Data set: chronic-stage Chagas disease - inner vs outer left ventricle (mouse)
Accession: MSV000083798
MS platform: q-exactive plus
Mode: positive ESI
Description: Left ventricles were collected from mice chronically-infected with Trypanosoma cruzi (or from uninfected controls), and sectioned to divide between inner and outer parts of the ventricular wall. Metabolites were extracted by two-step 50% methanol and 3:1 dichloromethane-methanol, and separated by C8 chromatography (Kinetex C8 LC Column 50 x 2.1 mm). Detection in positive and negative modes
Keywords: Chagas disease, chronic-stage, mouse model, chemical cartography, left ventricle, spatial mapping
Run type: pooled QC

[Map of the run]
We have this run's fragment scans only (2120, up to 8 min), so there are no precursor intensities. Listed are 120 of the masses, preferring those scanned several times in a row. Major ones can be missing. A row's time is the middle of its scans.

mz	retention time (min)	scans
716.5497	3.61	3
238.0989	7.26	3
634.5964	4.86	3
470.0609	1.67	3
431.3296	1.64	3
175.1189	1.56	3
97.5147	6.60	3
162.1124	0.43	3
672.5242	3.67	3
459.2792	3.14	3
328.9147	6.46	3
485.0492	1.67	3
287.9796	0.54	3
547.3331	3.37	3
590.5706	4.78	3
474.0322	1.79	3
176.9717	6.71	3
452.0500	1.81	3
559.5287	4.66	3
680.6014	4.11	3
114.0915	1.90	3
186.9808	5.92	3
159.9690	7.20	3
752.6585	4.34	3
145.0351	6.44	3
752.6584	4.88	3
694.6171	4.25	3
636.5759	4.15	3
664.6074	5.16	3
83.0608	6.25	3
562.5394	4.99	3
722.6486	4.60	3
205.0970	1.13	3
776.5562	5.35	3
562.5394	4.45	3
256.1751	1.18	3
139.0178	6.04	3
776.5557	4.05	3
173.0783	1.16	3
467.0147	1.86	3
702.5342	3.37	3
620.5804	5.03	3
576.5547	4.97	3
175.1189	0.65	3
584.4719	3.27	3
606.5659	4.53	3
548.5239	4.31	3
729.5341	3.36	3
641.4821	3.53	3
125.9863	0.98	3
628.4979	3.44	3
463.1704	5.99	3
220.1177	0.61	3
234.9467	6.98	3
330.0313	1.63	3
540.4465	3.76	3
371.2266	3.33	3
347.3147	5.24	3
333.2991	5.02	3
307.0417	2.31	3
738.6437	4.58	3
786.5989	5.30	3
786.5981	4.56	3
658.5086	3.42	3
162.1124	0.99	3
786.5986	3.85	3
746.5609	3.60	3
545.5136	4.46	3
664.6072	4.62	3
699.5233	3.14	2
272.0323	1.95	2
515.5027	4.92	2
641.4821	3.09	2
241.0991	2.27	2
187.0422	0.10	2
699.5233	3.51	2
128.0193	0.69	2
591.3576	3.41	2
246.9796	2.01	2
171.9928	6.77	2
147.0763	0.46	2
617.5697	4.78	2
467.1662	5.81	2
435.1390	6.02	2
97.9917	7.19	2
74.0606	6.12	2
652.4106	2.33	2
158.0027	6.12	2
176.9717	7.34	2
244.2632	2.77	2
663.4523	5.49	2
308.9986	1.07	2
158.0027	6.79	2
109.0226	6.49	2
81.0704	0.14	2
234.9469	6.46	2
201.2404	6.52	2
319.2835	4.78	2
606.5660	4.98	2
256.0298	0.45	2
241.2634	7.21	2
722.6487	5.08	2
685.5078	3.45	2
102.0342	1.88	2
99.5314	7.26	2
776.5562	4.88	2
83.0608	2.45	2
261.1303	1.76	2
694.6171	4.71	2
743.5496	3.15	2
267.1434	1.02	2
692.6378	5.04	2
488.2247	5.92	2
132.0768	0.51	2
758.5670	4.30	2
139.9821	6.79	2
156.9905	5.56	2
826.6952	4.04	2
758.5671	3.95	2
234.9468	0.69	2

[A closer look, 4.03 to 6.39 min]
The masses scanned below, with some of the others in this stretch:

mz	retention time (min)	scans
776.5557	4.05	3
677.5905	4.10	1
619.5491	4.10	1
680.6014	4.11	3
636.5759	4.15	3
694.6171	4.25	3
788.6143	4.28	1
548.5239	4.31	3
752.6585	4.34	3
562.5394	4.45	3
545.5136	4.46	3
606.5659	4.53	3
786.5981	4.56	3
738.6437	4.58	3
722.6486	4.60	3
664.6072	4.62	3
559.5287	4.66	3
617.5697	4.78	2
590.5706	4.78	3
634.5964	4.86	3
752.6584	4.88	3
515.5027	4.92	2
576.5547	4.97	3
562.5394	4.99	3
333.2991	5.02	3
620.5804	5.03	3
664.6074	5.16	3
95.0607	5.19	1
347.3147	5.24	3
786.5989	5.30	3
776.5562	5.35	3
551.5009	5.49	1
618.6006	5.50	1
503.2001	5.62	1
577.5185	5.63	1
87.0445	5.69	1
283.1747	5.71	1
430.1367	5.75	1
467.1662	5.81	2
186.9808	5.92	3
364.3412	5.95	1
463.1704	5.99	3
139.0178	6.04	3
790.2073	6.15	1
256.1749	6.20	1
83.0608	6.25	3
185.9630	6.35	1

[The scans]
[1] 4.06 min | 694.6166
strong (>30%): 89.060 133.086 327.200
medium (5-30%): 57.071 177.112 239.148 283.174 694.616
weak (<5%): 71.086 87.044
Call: Small ions: 89.060 C4H9O2+, 57.071 C4H9+. Often a marker: 89.060 (polyethylene glycol unit); isomers are possible.

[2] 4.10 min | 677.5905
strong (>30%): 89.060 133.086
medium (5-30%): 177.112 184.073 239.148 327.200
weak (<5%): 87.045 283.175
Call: Candidate ion formulas, none certain: C39H81O8+ 0.64. Top candidate: [M+H]+ of C39H80O8. If C39H81O8+: assigned ions: 327.200 C14H31O8+, 283.175 C12H27O7+, 87.045 C4H7O2+.

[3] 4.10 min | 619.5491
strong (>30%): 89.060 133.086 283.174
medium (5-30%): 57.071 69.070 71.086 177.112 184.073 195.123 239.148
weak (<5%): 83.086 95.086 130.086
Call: Tentative composition C36H75O7+.
Annotated peaks: 283.174 C12H27O7+; 239.148 C10H23O6+; 195.123 C8H19O5+; 95.086 C7H11+; 83.086 C6H11+; 71.086 C5H11+; 69.070 C5H9+; 57.071 C4H9+
Possible structures for C36H74O7 [M+H]+ (probability): CCCCCCCCCCCCCCCCCCCCCCCCOCCOCCOCCOCCOCCOCCO (in silico) (17%); other (83%)

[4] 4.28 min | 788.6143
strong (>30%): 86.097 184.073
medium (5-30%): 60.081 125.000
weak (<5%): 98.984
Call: Lipid: PC 36:1 (C44H86NO8P, [M+H]+).
Annotated peaks: 184.073 C5H15NO4P+; 125.000 C2H6O4P+; 98.984 H4O4P+; 86.097 C5H12N+; 60.081 C3H10N+

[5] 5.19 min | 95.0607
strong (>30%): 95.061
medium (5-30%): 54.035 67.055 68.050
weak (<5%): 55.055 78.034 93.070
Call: Composition C5H7N2+; not identified further. Class: Organonitrogen compounds.
Annotated peaks: 95.061 precursor; 78.034 C5H4N+; 68.050 C4H6N+; 55.055 C4H7+; 54.035 C3H4N+

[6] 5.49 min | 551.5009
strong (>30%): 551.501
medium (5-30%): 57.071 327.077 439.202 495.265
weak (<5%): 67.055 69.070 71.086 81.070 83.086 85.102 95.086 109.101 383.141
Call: Tentative composition C33H68NaO4+. This ion alone may not settle the call.

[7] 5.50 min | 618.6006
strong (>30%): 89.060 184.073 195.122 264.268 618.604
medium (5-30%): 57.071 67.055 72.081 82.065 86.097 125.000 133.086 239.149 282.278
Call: Small ions: 89.060 C4H9O2+, 86.097 C5H12N+, 82.065 C5H8N+, 72.081 C4H10N+, 67.055 C5H7+, 57.071 C4H9+. Often a marker: 89.060 (polyethylene glycol unit); isomers are possible.

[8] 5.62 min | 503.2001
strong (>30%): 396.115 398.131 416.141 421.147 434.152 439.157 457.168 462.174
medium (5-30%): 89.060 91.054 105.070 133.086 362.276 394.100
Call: Small ions: 105.070 C8H9+, 91.054 C7H7+, 89.060 C4H9O2+. Often a marker: 91.054 (benzyl or tropylium), 89.060 (polyethylene glycol unit); isomers are possible.

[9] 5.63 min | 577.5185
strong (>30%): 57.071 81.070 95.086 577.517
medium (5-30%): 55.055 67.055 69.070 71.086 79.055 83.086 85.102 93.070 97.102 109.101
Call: Tentative composition C37H69O4+.
Annotated peaks: 577.517 precursor; 109.101 C8H13+; 97.102 C7H13+; 95.086 C7H11+; 93.070 C7H9+; 85.102 C6H13+; 83.086 C6H11+; 81.070 C6H9+; 79.055 C6H7+; 71.086 C5H11+; 69.070 C5H9+; 67.055 C5H7+; 57.071 C4H9+; 55.055 C4H7+

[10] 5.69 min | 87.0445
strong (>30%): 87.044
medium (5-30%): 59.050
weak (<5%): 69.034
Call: Composition C4H7O2+; not identified further.
Annotated peaks: 87.044 precursor; 69.034 C4H5O+; 59.050 C3H7O+
Possible structures for C4H6O2 [M+H]+ (probability): 1,4-Butynediol, OCC#CCO (14%); CC(O)=CC=O (6%); 3,3-dimethyloxiran-2-one, CC1(C)OC1=O (5%); other (75%)

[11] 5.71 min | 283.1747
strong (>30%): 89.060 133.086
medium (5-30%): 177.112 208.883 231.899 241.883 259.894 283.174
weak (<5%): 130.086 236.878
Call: [M+H]+ of C12H26O7, probably Hexaethylene glycol, OCCOCCOCCOCCOCCOCCO. Class: Organooxygen compounds. A better scan would help confirm this.
Annotated peaks: 283.174 precursor; 89.060 C4H9O2+ (piece *CCOCCO)
Possible structures for C12H26O7 [M+H]+ (probability): Hexaethylene glycol, OCCOCCOCCOCCOCCOCCO (89%); other (11%)

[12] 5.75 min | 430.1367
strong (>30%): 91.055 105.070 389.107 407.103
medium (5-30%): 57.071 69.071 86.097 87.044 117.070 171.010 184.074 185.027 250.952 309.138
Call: Small ions: 117.070 C9H9+, 105.070 C8H9+, 91.055 C7H7+, 87.044 C4H7O2+, 86.097 C5H12N+, 69.071 C5H9+, 57.071 C4H9+. Often a marker: 91.055 (benzyl or tropylium); isomers are possible.

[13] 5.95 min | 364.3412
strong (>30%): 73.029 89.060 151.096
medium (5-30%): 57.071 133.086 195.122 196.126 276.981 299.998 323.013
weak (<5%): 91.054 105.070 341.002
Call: [M+NH4]+ of C20H42O4; a weak lead is 2-[2-(2-tetradecoxyethoxy)ethoxy]ethanol, CCCCCCCCCCCCCCOCCOCCOCCO or something close to it. Class: Organooxygen compounds.
Annotated peaks: 151.096 C6H15O4+; 105.070 C8H9+; 91.054 C7H7+; 73.029 C3H5O2+; 57.071 C4H9+

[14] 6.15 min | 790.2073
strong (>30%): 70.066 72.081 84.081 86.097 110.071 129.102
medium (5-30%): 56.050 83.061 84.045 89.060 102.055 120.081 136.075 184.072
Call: Small ions: 120.081 C8H10N+, 110.071 C5H8N3+, 102.055 C4H8NO2+, 89.060 C4H9O2+, 86.097 C5H12N+, 84.081 C5H10N+, 84.045 C4H6NO+, 83.061 C4H7N2+, 72.081 C4H10N+, 70.066 C4H8N+, 56.050 C3H6N+. Often a marker: 120.081 (phenylalanine immonium), 110.071 (histidine immonium), 84.081 (lysine or pipecolate immonium); isomers are possible.

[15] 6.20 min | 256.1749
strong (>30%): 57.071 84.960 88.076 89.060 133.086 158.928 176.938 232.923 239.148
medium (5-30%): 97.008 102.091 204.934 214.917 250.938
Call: Composition C10H26NO6+; not identified further.

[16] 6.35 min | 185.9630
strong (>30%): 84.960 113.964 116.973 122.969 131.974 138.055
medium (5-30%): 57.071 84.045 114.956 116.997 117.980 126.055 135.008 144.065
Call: No annotation.

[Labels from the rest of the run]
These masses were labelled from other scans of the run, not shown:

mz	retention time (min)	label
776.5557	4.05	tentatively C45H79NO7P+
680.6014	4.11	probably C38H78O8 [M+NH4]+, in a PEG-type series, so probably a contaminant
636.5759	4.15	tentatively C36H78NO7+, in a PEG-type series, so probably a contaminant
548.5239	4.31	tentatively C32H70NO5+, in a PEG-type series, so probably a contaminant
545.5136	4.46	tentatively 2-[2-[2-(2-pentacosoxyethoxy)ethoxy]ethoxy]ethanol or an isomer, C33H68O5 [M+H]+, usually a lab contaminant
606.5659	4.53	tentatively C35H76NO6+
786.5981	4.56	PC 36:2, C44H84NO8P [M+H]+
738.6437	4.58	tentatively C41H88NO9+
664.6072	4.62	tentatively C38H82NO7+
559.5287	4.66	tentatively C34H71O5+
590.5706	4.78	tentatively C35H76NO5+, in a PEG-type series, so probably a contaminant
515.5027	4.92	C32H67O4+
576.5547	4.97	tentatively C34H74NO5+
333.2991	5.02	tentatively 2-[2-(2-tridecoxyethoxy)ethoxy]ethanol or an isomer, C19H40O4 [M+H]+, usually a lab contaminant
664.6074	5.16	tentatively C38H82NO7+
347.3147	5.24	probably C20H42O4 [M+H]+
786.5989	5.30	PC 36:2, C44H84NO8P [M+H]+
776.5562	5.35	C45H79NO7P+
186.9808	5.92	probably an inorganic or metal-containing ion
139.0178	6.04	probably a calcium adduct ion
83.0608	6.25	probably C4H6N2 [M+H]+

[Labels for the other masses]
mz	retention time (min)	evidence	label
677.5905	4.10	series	likely an ethoxylated polymer, in a series 44.026 Da apart in neutral mass
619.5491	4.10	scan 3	tentatively C36H75O7+
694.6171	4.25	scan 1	unassigned
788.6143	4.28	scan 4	PC 36:1, C44H86NO8P [M+H]+
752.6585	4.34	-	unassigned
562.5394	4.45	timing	probably [M+NH4]+ of the molecule that gives 545.5136 (C33H68O5), usually a lab contaminant
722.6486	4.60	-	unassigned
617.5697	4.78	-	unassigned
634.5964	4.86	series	likely an ethoxylated polymer, in a series 44.026 Da apart in neutral mass
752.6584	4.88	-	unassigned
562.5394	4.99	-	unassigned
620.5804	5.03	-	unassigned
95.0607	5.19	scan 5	C5H7N2+
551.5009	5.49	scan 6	tentatively C33H68NaO4+
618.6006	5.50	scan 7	unassigned
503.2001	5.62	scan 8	unassigned
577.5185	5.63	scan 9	tentatively C37H69O4+
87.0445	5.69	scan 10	C4H7O2+
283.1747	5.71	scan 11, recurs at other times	likely Hexaethylene glycol, C12H26O7 [M+H]+, usually a lab contaminant (perhaps background, or a peak's tail)
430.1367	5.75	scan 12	unassigned
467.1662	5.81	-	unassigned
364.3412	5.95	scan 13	tentatively 2-[2-(2-tetradecoxyethoxy)ethoxy]ethanol or an isomer, C20H42O4 [M+NH4]+, usually a lab contaminant
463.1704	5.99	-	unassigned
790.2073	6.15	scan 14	unassigned
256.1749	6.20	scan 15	probably C10H26NO6+
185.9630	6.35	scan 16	unassigned

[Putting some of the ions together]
- At 4.46 min, 2 masses probably come from one molecule, tentatively 2-[2-[2-(2-pentacosoxyethoxy)ethoxy]ethoxy]ethanol or an isomer (C33H68O5), usually a lab contaminant: 545.5136 [M+H]+ and 562.5394 [M+NH4]+.